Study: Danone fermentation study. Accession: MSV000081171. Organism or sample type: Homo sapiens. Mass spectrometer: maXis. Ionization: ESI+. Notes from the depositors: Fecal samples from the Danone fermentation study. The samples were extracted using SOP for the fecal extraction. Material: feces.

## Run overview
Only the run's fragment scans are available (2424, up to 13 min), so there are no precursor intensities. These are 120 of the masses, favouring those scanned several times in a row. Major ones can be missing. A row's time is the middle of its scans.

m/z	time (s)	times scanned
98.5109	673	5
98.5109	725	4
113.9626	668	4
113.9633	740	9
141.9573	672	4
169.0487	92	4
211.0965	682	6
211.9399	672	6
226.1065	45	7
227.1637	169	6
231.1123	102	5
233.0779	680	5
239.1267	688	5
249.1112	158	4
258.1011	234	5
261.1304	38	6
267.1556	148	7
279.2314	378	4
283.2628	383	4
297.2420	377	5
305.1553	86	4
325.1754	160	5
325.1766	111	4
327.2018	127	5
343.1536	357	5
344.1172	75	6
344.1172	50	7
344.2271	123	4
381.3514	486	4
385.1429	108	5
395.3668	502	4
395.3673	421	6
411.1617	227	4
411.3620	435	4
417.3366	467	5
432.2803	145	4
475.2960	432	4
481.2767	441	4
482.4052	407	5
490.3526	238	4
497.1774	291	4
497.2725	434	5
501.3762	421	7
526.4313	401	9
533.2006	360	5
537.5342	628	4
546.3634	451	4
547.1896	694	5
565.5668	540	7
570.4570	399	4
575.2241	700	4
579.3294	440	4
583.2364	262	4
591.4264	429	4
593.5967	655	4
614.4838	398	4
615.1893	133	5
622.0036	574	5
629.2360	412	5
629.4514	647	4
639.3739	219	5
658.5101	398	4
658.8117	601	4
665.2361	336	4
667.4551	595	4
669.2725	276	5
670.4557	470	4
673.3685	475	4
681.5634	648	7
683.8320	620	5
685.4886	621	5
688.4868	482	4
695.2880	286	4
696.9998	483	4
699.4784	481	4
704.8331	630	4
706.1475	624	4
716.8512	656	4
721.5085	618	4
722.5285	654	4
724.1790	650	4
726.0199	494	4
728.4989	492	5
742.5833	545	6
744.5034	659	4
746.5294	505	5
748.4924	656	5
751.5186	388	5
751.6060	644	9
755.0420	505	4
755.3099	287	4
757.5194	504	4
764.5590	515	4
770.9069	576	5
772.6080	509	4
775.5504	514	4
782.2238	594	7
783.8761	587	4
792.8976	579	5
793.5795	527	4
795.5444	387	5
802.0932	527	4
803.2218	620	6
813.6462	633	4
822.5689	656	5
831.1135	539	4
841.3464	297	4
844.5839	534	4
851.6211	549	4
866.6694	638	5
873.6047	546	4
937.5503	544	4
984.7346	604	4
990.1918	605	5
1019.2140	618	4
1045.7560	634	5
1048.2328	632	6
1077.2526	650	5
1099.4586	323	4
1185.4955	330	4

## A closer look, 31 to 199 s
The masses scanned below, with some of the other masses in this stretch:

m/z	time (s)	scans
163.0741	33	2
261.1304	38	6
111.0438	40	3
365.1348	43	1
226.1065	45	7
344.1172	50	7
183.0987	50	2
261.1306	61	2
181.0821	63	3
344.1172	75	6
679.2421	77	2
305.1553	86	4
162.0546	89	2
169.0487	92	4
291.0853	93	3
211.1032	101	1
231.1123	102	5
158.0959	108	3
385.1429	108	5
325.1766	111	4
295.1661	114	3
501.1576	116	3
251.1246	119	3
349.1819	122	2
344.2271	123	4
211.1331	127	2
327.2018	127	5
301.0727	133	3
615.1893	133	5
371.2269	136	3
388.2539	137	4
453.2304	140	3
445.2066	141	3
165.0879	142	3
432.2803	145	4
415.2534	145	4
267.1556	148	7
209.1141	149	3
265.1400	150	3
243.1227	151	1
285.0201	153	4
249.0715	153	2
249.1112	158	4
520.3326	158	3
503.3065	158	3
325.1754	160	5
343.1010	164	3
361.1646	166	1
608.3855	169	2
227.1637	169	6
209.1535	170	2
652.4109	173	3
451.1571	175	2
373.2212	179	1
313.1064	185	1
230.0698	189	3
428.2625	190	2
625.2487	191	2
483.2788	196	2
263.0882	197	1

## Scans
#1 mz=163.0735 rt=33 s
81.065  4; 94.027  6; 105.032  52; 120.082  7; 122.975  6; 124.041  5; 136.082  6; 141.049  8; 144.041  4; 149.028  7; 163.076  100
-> No formula scored well. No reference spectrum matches.

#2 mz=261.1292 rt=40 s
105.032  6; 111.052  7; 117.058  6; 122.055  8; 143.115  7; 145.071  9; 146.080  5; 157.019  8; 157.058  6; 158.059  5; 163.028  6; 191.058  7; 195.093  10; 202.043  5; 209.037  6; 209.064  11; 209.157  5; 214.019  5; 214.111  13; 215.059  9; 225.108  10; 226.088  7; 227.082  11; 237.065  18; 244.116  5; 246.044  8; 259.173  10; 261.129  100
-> Losses from the precursor: 2 H2O to 225.108. No formula scored well. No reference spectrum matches.

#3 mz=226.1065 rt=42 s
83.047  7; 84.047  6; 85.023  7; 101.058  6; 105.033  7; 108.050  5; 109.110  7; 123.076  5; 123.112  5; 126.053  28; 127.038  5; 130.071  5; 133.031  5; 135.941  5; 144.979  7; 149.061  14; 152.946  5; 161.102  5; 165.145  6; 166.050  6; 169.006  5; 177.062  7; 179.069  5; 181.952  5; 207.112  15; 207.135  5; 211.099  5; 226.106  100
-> Best ion formula, uncertain: C11H16NO4+. A better scan would help confirm this.

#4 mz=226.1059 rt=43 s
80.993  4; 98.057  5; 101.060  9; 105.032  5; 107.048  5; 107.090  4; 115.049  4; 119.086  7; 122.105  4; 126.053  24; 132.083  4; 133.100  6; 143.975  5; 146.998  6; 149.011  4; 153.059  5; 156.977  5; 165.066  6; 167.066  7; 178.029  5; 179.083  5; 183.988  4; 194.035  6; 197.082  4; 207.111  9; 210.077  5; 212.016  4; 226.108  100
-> Best ion formula, uncertain: C11H16NO4+. A better scan would help confirm this.

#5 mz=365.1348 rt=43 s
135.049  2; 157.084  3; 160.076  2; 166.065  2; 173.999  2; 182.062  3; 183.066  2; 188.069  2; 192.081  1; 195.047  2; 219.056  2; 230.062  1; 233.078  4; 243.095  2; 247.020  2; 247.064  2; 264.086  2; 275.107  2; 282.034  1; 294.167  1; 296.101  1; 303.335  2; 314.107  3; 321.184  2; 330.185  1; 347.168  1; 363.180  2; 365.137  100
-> Best ion formula, uncertain: C20H22NaO5+. Another ion of the same compound would help confirm this.

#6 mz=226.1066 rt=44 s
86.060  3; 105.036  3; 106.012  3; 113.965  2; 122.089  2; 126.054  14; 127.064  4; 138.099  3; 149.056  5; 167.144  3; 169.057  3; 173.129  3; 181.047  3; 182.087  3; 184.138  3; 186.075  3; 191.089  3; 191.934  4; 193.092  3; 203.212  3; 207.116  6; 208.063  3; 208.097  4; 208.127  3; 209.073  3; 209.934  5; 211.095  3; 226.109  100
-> Best ion formula, uncertain: C11H16NO4+.

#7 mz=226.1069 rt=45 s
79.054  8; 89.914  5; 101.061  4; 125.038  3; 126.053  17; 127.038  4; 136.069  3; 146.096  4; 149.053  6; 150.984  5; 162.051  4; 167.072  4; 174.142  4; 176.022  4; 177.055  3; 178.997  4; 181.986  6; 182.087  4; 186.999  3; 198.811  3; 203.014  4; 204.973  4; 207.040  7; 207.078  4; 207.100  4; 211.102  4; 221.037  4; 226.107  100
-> Best ion formula, uncertain: C11H16NO4+. A better scan would help confirm this.

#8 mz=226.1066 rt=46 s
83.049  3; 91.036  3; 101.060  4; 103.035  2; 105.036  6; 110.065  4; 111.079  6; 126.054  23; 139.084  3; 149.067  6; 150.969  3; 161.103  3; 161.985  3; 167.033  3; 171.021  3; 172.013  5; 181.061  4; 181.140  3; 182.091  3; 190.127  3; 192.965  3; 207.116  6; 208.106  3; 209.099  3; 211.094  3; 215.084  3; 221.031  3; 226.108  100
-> Best ion formula, uncertain: C11H16NO4+. A better scan would help confirm this.

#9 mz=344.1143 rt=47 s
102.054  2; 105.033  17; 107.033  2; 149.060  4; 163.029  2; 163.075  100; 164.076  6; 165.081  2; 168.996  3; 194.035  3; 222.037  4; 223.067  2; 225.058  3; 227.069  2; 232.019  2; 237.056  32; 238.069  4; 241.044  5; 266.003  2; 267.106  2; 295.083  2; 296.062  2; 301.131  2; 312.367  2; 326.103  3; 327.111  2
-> Candidate ion formulas, none certain: C13H23NNaO6S+ 0.09. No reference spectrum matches.

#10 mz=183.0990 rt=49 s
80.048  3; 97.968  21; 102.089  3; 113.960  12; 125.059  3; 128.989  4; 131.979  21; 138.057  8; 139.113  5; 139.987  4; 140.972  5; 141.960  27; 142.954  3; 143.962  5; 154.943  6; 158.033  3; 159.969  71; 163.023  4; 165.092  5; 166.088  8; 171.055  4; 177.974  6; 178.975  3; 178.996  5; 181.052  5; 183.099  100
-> Reads as inorganic or metal-containing ion. (p = 0.80)

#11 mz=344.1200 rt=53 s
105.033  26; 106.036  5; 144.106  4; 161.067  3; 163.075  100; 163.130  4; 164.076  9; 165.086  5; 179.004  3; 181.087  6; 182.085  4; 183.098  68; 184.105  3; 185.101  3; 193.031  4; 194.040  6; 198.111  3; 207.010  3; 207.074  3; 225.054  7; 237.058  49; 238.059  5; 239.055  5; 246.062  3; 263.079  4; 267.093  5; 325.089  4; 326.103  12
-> No formula scored well. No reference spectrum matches.

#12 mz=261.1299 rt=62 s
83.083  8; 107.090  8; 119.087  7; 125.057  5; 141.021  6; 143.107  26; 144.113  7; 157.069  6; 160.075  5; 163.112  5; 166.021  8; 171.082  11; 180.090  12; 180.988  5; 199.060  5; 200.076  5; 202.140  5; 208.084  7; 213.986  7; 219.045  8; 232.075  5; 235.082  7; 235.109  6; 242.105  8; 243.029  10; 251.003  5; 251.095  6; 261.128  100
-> Small ions: 163.112 C11H15O+. No formula scored well. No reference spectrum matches.

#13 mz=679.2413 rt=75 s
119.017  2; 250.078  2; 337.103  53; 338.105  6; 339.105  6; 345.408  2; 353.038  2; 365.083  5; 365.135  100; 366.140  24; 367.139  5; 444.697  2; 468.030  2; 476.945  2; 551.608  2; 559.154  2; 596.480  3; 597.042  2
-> Best ion formula, uncertain: C35H35N8O5S+. A better scan would help confirm this. (p = 0.71).
Chance of each structure for C35H34N8O5S [M+H]+:
[C-]#[N+]C(=Cc1cc2c(s1)-c1ccc(N(C)CCOC(=O)NCc3ccc(COc4nc(N)nc5nc[nH]c45)cc3)cc1C2(C)C)C(=O)OC, p=0.20
COC(=O)C(C#N)=Cc1cc2c(s1)-c1ccc(N(C)CCOC(=O)NCc3ccc(COc4nc(N)nc5nc[nH]c45)cc3)cc1C2(C)C, p=0.09
something else, p=0.71

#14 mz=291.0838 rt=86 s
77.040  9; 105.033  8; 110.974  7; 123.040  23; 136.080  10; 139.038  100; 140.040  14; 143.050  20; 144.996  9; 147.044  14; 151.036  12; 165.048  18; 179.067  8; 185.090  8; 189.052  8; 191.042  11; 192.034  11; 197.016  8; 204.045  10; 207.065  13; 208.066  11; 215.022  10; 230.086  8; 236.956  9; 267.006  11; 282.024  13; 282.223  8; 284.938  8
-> Best ion formula, uncertain: C13H16NaO6+. (p = 0.61).
Annotated peaks:
105.033 C7H5O+
139.038 C7H7O3+
143.050 C10H7O+
147.044 C9H7O2+
151.036 C6H8NaO3+
179.067 C8H12NaO3+
189.052 C9H10NaO3+
207.065 C11H11O4+ (C2H5NaO2 lost)

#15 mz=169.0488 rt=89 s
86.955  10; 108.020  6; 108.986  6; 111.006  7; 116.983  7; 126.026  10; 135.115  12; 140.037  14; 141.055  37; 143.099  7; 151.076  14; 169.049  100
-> Ion formula C8H9O4+; adduct and structure open. A better scan would help confirm this.

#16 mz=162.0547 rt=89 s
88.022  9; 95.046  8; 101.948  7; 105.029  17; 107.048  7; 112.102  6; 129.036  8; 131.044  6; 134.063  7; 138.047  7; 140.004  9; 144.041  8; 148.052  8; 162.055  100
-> Best ion formula, uncertain: C9H8NO2+.

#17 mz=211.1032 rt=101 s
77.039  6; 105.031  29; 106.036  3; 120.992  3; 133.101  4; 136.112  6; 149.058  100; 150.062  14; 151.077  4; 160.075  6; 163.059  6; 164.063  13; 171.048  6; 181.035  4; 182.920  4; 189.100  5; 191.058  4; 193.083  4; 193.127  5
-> Small ions: 136.112 C9H14N+. No formula scored well. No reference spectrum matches.

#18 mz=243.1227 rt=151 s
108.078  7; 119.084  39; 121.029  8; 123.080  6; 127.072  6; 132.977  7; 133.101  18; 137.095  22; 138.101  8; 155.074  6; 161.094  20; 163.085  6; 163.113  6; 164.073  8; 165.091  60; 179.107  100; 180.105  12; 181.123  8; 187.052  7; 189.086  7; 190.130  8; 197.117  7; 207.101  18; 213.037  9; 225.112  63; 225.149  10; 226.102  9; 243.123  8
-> C12H19O5+; most likely C12H18O5 as [M+H]+. No structure assigned. (p = 0.94).
Annotated peaks:
121.029 C7H5O2+
123.080 C8H11O+
133.101 C10H13+
165.091 C10H13O2+ (C2H6O3 lost)
179.107 C11H15O2+ (CH2O2 + H2O lost)
181.123 C11H17O2+ (CH2O3 lost)
197.117 C11H17O3+ (CH2O2 lost)
207.101 C12H15O3+ (2 H2O lost)
225.112 C12H17O4+ (H2O lost)
243.123 C12H19O5+ precursor
Chance of each structure for C12H18O5 [M+H]+:
O=C(O)CCC12CCCCC1(O)OC(=O)CC2, p=0.10
O=C(O)CCC1(CCC(=O)O)CCCCC1=O, p=0.09
O=C(O)CCCCC1C(=O)CCC1CC(=O)O (in silico), p=0.07
CC1CCC(CC(=O)O)C(CCC(=O)O)C1=O, p=0.05
3-[3-(2-carboxyethyl)-2-oxocyclohexyl]propanoic acid, O=C(O)CCC1CCCC(CCC(=O)O)C1=O, p=0.04
something else, p=0.65

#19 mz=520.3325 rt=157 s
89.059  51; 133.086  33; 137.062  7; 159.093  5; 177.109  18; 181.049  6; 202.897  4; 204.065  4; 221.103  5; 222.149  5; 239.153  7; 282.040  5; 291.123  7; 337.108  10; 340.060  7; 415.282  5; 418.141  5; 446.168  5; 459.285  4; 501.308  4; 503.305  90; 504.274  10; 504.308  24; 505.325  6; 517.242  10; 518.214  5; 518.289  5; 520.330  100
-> C22H46O12, seen as [M+NH4]+; assigned to undecaethylene glycol, OCCOCCOCCOCCOCCOCCOCCOCCOCCOCCOCCO. (p = 0.92). Likely class: Organooxygen compounds.
Annotated peaks:
89.059 C4H9O2+ (*CCOCCO)
133.086 C6H13O3+ (*CCOCCOCCO)
181.049 C9H9O4+
204.065 C11H10NO3+
222.149 C13H20NO2+
503.305 C22H47O12+ (NH3 lost)
520.330 C22H50NO12+ precursor
Chance of each structure for C22H46O12 [M+NH4]+:
undecaethylene glycol, OCCOCCOCCOCCOCCOCCOCCOCCOCCOCCOCCO, p=0.92
something else, p=0.08

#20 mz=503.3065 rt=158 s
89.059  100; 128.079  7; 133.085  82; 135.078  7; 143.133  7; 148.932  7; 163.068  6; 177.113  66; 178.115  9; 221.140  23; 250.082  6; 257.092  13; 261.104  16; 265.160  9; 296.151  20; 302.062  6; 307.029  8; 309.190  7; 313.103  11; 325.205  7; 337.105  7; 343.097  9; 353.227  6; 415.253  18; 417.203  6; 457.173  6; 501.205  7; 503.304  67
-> Appears at about the same time as scan 19, and the two masses fit one molecule, C22H46O12, as [M+NH4]+ there and [M+H]+ here. [M+H]+ of C22H46O12, probably undecaethylene glycol, OCCOCCOCCOCCOCCOCCOCCOCCOCCOCCOCCO. (p = 0.83). Likely class: Organooxygen compounds.
Annotated peaks:
89.059 C4H9O2+ (*CCOCCO)
133.085 C6H13O3+ (*CCOCCOCCO)
265.160 C19H21O+
309.190 C14H29O7+ (*CCOCCOCCOCCOCCOCCOCCO)
415.253 C18H39O10+ (*OCCOCCOCCOCCOCCOCCOCCOCCOCCO)
503.304 C22H47O12+ precursor
Chance of each structure for C22H46O12 [M+H]+:
undecaethylene glycol, OCCOCCOCCOCCOCCOCCOCCOCCOCCOCCOCCO, p=0.83
something else, p=0.17

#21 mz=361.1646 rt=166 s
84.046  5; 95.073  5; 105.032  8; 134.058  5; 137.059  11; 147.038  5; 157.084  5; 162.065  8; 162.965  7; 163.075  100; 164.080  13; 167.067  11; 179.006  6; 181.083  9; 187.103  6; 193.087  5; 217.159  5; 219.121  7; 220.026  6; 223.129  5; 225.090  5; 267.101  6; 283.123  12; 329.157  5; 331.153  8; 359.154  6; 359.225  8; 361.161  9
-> Ion formula C20H25O6+; adduct and structure open. (p = 0.97).
Annotated peaks:
137.059 C8H9O2+
163.075 C10H11O2+
193.087 C11H13O3+
217.159 C15H21O+
225.090 C15H13O2+
267.101 C17H15O3+
331.153 C19H23O5+ (CH2O lost)
361.161 C20H25O6+ precursor

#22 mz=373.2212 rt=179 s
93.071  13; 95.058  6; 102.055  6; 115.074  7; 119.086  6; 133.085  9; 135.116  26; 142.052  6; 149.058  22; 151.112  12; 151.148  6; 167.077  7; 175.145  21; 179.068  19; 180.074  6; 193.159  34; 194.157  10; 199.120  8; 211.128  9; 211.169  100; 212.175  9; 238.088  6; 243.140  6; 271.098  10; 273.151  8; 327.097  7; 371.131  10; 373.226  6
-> C19H33O7+; most likely C19H32O7 as [M+H]+. No structure assigned. (p = 0.91).
Annotated peaks:
119.086 C9H11+
133.085 C6H13O3+
135.116 C10H15+
151.112 C10H15O+
151.148 C11H19+
193.159 C13H21O+
211.169 C13H23O2+

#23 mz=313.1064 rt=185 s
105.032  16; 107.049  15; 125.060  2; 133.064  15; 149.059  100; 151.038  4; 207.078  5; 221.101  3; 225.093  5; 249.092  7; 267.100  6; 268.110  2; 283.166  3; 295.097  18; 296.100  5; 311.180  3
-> C18H17O5+; most likely C18H16O5 as [M+H]+. No structure assigned. (p = 0.94).
Annotated peaks:
107.049 C7H7O+
133.064 C9H9O+
149.059 C9H9O2+
151.038 C8H7O3+
249.092 C17H13O2+ (CH2O2 + H2O lost)
267.100 C17H15O3+ (CH2O2 lost)
295.097 C18H15O4+ (H2O lost)

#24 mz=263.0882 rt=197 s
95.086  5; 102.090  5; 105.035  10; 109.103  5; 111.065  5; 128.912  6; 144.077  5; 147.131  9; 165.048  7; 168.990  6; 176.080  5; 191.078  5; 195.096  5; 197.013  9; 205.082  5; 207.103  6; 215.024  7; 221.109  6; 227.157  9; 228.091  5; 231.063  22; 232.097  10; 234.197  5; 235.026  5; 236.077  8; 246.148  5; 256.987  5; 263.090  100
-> Best ion formula, uncertain: C12H16NaO5+. A better scan would help confirm this.

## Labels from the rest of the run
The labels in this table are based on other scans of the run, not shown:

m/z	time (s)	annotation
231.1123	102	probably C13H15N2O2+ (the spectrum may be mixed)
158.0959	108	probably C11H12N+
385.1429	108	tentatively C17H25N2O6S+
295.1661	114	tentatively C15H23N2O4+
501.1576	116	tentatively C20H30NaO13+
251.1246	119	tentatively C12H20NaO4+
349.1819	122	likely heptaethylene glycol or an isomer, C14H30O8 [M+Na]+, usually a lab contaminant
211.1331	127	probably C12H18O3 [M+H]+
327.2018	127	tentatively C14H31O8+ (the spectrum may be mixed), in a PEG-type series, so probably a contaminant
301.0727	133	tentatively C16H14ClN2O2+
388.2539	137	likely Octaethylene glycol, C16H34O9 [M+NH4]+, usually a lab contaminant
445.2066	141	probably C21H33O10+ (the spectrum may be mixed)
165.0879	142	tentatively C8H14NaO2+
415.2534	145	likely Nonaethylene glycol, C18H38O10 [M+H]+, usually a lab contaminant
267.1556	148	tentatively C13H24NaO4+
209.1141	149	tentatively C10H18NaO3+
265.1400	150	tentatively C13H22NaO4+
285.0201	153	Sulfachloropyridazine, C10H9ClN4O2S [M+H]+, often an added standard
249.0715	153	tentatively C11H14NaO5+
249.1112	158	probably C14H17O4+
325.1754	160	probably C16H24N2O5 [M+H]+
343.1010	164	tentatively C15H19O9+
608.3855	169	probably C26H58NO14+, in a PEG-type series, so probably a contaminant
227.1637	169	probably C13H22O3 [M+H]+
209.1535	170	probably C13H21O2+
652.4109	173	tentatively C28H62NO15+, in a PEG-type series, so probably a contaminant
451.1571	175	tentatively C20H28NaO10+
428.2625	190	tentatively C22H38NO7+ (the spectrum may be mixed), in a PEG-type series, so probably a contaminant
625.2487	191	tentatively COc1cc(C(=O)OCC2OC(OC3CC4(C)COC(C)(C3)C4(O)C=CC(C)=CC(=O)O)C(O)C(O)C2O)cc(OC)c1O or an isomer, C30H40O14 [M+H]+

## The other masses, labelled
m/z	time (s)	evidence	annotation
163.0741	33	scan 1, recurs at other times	unlabelled (perhaps background, or a peak's tail)
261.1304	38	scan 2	unlabelled
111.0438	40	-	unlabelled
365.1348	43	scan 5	tentatively C20H22NaO5+
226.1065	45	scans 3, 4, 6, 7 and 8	tentatively C11H16NO4+
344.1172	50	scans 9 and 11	unlabelled
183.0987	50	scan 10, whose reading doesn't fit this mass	unlabelled
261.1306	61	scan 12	unlabelled
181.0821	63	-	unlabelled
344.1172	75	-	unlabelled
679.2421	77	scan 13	tentatively C35H35N8O5S+
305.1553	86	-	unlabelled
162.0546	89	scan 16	tentatively C9H8NO2+
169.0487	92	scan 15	probably C8H9O4+
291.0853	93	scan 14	tentatively C13H16NaO6+
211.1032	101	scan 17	unlabelled
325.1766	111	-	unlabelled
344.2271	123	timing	probably [M+NH4]+ of the molecule that gives 349.1819 (likely heptaethylene glycol or an isomer), usually a lab contaminant
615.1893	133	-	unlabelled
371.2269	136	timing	probably [M+H]+ of the molecule that gives 388.2539 (likely Octaethylene glycol), usually a lab contaminant
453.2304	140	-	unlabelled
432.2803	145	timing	probably [M+NH4]+ of the molecule that gives 415.2534 (likely Nonaethylene glycol), usually a lab contaminant
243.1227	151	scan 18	probably C12H18O5 [M+H]+
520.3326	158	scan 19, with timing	probably [M+NH4]+ of the molecule that gives 503.3065 (likely undecaethylene glycol), usually a lab contaminant
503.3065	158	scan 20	likely undecaethylene glycol, C22H46O12 [M+H]+, usually a lab contaminant
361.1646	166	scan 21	C20H25O6+
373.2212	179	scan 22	probably C19H32O7 [M+H]+
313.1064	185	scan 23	probably C18H16O5 [M+H]+
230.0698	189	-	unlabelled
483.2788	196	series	probably a PEG-type polymer or detergent, in a series 44.026 Da apart in neutral mass
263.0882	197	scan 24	tentatively C12H16NaO5+

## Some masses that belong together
- At 122 s, 2 masses probably come from one molecule, likely heptaethylene glycol or an isomer (C14H30O8), usually a lab contaminant: 349.1819 [M+Na]+ and 344.2271 [M+NH4]+.
- At 137 s, 2 masses probably come from one molecule, likely Octaethylene glycol (C16H34O9), usually a lab contaminant: 388.2539 [M+NH4]+ and 371.2269 [M+H]+.
- At 145 s, 2 masses probably come from one molecule, likely Nonaethylene glycol (C18H38O10), usually a lab contaminant: 415.2534 [M+H]+ and 432.2803 [M+NH4]+.
- At 158 s, 2 masses probably come from one molecule, likely undecaethylene glycol (C22H46O12), usually a lab contaminant: 503.3065 [M+H]+ and 520.3326 [M+NH4]+.